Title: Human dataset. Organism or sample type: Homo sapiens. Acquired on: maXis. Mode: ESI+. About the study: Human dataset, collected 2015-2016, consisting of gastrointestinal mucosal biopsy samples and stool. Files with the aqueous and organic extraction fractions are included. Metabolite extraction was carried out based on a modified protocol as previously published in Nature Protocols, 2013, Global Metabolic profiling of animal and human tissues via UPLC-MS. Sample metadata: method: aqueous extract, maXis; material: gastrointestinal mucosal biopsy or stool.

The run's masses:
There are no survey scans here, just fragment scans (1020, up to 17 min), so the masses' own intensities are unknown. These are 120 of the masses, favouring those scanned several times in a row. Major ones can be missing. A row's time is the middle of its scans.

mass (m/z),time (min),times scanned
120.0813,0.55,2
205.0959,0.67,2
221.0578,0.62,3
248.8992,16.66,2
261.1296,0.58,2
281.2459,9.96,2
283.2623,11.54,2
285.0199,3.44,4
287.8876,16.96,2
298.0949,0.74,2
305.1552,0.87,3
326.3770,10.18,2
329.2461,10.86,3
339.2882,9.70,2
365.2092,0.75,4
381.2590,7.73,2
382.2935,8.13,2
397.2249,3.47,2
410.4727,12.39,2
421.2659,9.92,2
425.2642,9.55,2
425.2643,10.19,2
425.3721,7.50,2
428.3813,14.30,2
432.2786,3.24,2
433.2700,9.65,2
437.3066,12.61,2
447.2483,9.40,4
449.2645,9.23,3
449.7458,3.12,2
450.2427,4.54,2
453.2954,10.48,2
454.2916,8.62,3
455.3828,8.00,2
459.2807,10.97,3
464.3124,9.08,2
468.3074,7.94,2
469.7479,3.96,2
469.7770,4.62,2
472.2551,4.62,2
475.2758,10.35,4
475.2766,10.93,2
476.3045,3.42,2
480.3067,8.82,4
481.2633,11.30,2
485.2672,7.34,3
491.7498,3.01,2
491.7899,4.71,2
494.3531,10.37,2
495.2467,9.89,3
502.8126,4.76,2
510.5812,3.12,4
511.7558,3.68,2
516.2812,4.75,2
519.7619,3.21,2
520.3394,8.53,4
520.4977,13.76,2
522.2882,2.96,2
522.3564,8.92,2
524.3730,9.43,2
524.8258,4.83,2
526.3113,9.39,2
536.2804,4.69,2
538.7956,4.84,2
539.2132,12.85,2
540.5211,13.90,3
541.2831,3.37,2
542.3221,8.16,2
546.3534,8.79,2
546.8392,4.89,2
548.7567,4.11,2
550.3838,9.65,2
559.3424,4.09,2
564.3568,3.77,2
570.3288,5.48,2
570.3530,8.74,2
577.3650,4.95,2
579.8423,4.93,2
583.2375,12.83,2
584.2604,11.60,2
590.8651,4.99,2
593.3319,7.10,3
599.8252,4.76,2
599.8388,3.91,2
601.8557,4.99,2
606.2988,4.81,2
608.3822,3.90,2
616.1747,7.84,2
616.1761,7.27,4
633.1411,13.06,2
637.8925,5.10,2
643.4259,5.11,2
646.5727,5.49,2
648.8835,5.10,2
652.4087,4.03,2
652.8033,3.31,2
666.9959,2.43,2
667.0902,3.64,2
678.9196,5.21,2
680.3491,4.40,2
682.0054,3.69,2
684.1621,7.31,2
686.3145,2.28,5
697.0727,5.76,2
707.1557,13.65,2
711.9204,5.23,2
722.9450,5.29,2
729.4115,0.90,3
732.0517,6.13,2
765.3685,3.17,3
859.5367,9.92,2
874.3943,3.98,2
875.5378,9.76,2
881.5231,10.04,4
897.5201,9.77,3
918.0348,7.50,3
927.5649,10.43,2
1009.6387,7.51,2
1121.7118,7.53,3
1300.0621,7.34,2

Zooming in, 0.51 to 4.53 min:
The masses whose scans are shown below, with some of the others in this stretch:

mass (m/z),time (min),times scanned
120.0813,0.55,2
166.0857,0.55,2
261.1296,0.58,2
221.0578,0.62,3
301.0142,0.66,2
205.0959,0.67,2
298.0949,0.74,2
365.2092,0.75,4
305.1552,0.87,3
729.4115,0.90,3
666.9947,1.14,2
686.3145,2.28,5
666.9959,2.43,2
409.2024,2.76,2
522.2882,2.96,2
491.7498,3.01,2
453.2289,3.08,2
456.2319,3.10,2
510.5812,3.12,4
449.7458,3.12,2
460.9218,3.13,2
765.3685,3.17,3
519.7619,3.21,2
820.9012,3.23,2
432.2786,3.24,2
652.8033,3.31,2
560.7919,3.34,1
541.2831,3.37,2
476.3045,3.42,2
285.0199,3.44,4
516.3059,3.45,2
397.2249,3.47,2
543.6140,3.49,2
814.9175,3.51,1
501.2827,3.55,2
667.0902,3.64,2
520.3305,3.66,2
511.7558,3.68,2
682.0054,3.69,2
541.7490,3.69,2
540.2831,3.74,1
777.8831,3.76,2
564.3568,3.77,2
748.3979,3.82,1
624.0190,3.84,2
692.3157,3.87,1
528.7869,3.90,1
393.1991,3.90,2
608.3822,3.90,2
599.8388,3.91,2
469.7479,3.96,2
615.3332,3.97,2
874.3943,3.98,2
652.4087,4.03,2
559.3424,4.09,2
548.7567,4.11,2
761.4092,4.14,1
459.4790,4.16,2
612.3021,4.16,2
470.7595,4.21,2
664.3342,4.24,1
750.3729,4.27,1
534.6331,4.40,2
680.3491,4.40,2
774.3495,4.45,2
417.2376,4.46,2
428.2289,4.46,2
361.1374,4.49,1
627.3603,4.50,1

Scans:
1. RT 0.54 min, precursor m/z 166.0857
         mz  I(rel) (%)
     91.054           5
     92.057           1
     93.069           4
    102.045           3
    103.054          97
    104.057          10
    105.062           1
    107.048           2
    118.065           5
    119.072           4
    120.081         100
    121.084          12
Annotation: Composition C9H12NO2+; not identified further.
Assigned peaks: m/z 91.054 C7H7+; m/z 103.054 C8H7+; m/z 118.065 C8H8N+; m/z 120.081 C8H10N+

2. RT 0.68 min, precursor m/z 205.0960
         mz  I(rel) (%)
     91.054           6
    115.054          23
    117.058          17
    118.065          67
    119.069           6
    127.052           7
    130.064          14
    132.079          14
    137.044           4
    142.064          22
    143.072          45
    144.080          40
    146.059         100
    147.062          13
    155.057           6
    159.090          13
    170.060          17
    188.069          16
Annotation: Putatively Tryptophan (C11H12N2O2, [M+H]+): NC(Cc1c[nH]c2ccccc12)C(=O)O.
Assigned peaks: m/z 91.054 C7H7+; m/z 115.054 C9H7+; m/z 117.058 C8H7N+•; m/z 118.065 C8H8N+ (piece *c1c[nH]c2ccccc12); m/z 130.064 C9H8N+ indolylmethyl (quinolinium); m/z 142.064 C10H8N+; m/z 143.072 C10H9N+•; m/z 144.080 C10H10N+; m/z 146.059 C9H8NO+; m/z 170.060 C11H8NO+; m/z 188.069 C11H10NO2+

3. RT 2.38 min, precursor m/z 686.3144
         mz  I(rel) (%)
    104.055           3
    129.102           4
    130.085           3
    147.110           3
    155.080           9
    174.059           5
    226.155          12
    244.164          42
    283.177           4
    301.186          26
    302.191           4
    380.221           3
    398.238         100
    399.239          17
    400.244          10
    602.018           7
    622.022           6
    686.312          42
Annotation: Ion C29H48N7O10S+, likely [M+H]+ of C29H47N7O10S; structure open.
Assigned peaks: m/z 129.102 C6H13N2O+; m/z 155.080 C7H11N2O2+; m/z 226.155 C11H20N3O2+; m/z 301.186 C13H25N4O4+; m/z 686.312 precursor
Candidates for C29H47N7O10S [M+H]+, with the chance of each: CSCCC(NC(C)=O)C(=O)NC(CC(=O)O)C(=O)N1CCCC1C(=O)NCC(=O)N1CCCC1C(=O)NC(CCCCN)C(=O)O (in silico), p=0.21; not listed, p=0.79

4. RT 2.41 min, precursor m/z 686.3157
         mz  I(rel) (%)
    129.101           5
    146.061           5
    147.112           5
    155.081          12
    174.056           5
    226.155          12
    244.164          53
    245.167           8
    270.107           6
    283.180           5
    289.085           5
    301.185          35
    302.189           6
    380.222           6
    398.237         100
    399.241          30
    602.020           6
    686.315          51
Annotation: Ion C29H48N7O10S+, likely [M+H]+ of C29H47N7O10S; structure open.
Assigned peaks: m/z 147.112 C6H15N2O2+; m/z 155.081 C7H11N2O2+; m/z 226.155 C11H20N3O2+; m/z 244.164 C11H22N3O3+; m/z 686.315 precursor
Candidates for C29H47N7O10S [M+H]+, with the chance of each: CSCCC(NC(C)=O)C(=O)NC(CC(=O)O)C(=O)N1CCCC1C(=O)NCC(=O)N1CCCC1C(=O)NC(CCCCN)C(=O)O (in silico), p=0.21; not listed, p=0.79

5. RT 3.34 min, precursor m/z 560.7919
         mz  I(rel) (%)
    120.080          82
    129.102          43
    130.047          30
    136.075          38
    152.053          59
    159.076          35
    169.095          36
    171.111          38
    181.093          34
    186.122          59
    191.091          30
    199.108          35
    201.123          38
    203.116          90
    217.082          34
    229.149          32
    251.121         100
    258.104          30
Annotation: By mass alone: 159.076 C6H11N2O3+, 129.102 C6H13N2O+, 120.080 C8H10N+.

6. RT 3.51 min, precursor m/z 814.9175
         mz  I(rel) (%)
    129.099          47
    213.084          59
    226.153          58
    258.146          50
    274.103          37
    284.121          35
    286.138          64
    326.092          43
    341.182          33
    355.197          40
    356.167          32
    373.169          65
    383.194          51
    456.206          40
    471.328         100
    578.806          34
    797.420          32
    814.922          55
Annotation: No confident match or formula.

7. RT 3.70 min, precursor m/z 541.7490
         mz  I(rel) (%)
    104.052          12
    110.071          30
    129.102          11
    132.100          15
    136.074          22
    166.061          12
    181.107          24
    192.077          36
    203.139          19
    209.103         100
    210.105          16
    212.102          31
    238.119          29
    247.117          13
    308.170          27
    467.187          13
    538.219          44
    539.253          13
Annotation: Unknown.

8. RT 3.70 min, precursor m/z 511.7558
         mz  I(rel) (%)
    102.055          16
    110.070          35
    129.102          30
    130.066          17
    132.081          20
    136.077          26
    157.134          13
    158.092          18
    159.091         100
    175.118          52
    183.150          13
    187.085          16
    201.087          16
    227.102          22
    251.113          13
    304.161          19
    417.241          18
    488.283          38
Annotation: By mass alone: 159.091 C10H11N2+, 132.081 C9H10N+, 102.055 C4H8NO2+.

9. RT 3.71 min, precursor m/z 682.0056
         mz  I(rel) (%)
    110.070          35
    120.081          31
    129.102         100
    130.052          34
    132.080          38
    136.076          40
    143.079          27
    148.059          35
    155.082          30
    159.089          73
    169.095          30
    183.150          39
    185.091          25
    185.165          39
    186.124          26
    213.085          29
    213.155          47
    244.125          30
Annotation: By mass alone: 136.076 C8H10NO+, 132.080 C9H10N+.

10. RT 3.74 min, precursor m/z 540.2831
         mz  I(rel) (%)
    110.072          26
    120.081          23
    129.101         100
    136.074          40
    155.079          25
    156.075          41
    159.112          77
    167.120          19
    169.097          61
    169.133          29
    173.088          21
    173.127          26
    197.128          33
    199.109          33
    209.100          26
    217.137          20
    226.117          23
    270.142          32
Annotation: By mass alone: 169.133 C9H17N2O+, 120.081 C8H10N+.

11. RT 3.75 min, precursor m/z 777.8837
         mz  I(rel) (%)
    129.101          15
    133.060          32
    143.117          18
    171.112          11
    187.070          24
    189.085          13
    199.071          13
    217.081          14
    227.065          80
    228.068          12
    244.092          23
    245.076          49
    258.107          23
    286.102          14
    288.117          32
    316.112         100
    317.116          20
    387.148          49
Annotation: Unknown.

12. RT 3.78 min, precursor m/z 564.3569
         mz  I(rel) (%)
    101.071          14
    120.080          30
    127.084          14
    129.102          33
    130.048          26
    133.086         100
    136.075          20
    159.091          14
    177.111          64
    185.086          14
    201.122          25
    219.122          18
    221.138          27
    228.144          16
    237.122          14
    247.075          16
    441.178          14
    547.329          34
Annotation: Composition C24H54NO13+; not identified further.

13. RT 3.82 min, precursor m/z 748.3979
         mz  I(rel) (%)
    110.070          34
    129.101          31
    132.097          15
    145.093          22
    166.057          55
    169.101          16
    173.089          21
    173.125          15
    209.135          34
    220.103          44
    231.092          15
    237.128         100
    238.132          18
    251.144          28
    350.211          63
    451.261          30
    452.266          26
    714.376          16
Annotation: By mass alone: 169.101 C13H13+, 110.070 C5H8N3+.

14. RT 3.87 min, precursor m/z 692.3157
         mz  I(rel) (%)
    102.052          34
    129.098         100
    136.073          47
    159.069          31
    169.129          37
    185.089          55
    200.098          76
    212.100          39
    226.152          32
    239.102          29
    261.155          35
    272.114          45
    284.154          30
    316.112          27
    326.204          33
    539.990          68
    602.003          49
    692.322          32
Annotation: Unassigned.

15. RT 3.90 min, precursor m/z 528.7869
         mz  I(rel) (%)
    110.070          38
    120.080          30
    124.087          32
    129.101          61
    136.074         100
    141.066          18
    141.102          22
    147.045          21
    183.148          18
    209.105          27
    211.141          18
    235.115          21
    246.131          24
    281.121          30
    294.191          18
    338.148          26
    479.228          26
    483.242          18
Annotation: By mass alone: 141.102 C7H13N2O+, 120.080 C8H10N+, 110.070 C5H8N3+.

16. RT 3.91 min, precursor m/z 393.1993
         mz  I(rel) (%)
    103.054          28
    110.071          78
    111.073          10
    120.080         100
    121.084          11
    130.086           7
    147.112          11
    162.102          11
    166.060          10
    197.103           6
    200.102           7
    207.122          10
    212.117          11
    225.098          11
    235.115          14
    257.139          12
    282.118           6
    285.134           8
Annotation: Ranked ion formulas (unconfirmed): C19H26N6NaO2+, score 0.41. By mass alone: 147.112 C6H15N2O2+, 120.080 C8H10N+, 103.054 C8H7+.

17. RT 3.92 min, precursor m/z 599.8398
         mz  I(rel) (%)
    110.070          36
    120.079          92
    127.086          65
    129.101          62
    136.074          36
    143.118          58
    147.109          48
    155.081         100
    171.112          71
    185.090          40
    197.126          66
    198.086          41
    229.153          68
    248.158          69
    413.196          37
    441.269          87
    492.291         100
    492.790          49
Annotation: By mass alone: 143.118 C7H15N2O+, 110.070 C5H8N3+.

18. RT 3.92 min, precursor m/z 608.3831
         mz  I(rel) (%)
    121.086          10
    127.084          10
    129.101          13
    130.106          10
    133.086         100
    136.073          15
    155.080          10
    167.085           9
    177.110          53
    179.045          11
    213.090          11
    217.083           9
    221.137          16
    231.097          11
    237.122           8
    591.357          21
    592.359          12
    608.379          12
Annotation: HO-PEG13-OH, OCCOCCOCCOCCOCCOCCOCCOCCOCCOCCOCCOCCOCCO; C26H54O14, [M+NH4]+. No standard was run.
Assigned peaks: m/z 121.086 C5H13O3+ (piece *COCCOCCO); m/z 133.086 C6H13O3+ (piece *CCOCCOCCO); m/z 167.085 C13H11+; m/z 213.090 C14H13O2+; m/z 221.137 C10H21O5+ (piece *CCOCCOCCOCCOCCO); m/z 591.357 C26H55O14+; m/z 608.379 precursor
Candidates for C26H54O14 [M+NH4]+, with the chance of each: HO-PEG13-OH, OCCOCCOCCOCCOCCOCCOCCOCCOCCOCCOCCOCCOCCO, p=1.00; not listed, p=0.00

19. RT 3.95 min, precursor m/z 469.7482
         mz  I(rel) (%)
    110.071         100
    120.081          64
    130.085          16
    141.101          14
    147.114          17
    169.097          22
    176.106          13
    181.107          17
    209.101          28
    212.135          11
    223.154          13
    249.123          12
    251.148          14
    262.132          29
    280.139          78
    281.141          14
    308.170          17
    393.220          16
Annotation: By mass alone: 120.081 C8H10N+.

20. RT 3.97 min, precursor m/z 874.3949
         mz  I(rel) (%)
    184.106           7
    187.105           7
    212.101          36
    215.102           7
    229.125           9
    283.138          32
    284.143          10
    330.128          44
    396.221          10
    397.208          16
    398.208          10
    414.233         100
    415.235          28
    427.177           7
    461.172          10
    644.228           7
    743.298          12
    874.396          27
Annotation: Ion C36H60N9O14S+, likely [M+H]+ of C36H59N9O14S; structure open.
Assigned peaks: m/z 743.298 C30H47N8O12S+; m/z 874.396 precursor

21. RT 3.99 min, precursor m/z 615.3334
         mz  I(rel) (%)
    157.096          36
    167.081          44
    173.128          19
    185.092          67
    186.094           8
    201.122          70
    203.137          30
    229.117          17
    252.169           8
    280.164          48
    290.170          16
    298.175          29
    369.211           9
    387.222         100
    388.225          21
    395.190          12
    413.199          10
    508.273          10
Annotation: Ion C27H47N6O10+, likely [M+H]+ of C27H46N6O10; structure open. Class: Polypeptides.
Assigned peaks: m/z 157.096 C7H13N2O2+; m/z 167.081 C8H11N2O2+; m/z 173.128 C8H17N2O2+; m/z 185.092 C8H13N2O3+; m/z 201.122 C9H17N2O3+; m/z 229.117 C10H17N2O4+; m/z 280.164 C14H22N3O3+; m/z 290.170 C12H24N3O5+; m/z 298.175 C14H24N3O4+; m/z 413.199 C13H29N6O9+; m/z 508.273 C24H38N5O7+

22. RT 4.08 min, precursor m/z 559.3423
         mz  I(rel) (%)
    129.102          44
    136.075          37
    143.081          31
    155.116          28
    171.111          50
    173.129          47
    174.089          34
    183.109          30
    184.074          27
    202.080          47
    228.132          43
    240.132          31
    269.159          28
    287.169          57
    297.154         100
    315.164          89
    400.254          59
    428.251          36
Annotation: Tentative composition C25H47N6O8+.
Assigned peaks: m/z 129.102 C6H13N2O+; m/z 136.075 C8H10NO+; m/z 143.081 C6H11N2O2+; m/z 183.109 C4H15N4O4+; m/z 315.164 C13H23N4O5+; m/z 400.254 C18H34N5O5+

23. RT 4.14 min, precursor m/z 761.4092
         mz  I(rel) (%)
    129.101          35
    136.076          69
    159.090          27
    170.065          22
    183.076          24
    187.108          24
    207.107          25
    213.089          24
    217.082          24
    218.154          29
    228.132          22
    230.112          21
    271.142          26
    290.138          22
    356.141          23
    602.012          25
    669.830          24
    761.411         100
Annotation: By mass alone: 159.090 C10H11N2+, 136.076 C8H10NO+.

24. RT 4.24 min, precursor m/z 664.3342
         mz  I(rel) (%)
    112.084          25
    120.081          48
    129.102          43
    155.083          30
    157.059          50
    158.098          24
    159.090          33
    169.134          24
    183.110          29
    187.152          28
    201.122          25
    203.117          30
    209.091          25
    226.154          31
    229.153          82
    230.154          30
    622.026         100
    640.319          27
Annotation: By mass alone: 129.102 C6H13N2O+.

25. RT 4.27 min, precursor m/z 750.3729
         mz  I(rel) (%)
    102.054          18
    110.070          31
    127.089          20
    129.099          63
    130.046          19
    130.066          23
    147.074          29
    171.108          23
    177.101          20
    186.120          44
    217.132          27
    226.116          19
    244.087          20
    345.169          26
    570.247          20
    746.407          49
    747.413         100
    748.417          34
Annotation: By mass alone: 130.066 C9H8N+, 102.054 C4H8NO2+.

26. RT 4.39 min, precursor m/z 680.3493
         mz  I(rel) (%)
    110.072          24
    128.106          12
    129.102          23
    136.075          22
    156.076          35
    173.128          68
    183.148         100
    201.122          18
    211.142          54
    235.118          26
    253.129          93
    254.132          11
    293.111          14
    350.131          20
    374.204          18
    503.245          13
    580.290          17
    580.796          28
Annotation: Ion C39H44F2N7O2+; neutral C39H43F2N7O2, RDBE 21; structure open.
Assigned peaks: m/z 129.102 C6H13N2O+; m/z 136.075 C8H10NO+; m/z 156.076 C6H10N3O2+; m/z 173.128 C8H17N2O2+; m/z 183.148 C10H19N2O+; m/z 211.142 C9H17N5O+•; m/z 235.118 C11H15N4O2+; m/z 253.129 C9H15N7O2+•; m/z 293.111 C20H15F2+; m/z 350.131 C20H17FN3O2+; m/z 580.290 C35H36F2N5O+

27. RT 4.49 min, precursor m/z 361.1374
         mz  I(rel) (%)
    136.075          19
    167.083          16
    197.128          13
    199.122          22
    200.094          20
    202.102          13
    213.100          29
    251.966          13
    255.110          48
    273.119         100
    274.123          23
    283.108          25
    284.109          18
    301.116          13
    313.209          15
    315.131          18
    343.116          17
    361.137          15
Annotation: Tentative composition C18H21N2O6+. A better scan would help confirm this.

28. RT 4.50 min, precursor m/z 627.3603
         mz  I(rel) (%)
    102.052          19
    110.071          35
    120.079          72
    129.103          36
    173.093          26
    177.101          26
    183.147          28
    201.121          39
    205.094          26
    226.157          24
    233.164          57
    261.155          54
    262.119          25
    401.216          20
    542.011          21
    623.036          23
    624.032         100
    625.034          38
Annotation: By mass alone: 110.071 C5H8N3+.

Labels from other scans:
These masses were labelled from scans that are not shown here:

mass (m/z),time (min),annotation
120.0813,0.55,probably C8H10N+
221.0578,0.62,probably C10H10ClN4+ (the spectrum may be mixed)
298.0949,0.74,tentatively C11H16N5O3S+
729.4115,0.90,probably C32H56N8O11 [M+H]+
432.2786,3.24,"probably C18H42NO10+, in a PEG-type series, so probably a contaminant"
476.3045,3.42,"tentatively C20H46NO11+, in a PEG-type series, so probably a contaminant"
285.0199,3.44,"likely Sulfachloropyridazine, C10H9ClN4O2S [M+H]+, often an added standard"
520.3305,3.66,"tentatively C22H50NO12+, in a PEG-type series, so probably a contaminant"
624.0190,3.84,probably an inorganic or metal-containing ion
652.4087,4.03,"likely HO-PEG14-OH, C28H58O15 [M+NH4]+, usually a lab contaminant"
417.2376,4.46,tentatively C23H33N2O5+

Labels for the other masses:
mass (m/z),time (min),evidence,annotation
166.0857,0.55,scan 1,C9H12NO2+
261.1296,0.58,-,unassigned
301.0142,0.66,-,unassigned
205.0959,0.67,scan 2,"putatively Tryptophan, C11H12N2O2 [M+H]+"
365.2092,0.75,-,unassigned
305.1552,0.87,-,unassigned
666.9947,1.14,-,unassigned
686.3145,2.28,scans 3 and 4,probably C29H47N7O10S [M+H]+
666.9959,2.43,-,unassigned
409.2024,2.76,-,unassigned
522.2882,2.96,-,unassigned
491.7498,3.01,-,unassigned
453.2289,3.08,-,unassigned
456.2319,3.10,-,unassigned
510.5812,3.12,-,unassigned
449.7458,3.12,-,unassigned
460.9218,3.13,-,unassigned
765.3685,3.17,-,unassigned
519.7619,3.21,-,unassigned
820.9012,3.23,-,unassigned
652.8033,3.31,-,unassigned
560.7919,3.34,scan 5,unassigned
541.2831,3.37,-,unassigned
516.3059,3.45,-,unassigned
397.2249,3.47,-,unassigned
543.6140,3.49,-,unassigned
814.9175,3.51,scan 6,unassigned
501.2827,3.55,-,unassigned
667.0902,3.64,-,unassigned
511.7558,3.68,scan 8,unassigned
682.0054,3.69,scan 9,unassigned
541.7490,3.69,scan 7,unassigned
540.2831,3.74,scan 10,unassigned
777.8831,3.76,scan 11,unassigned
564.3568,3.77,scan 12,"probably C24H54NO13+, in a PEG-type series, so probably a contaminant"
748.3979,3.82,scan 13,unassigned
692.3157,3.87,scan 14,unassigned
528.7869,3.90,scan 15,unassigned
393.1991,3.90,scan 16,unassigned
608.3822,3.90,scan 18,"HO-PEG13-OH, C26H54O14 [M+NH4]+, usually a lab contaminant"
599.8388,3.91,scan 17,unassigned
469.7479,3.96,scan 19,unassigned
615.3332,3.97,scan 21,probably C27H46N6O10 [M+H]+
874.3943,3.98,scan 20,probably C36H59N9O14S [M+H]+
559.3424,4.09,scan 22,tentatively C25H47N6O8+
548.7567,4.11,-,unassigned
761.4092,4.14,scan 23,unassigned
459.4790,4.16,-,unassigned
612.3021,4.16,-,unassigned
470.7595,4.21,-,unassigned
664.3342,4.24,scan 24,unassigned
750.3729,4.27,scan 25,unassigned
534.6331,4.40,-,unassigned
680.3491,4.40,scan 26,C39H44F2N7O2+
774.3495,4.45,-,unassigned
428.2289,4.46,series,"probably a PEG-type polymer or detergent, in a series with steps of C2H4O"
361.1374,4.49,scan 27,tentatively C18H21N2O6+
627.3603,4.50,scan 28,unassigned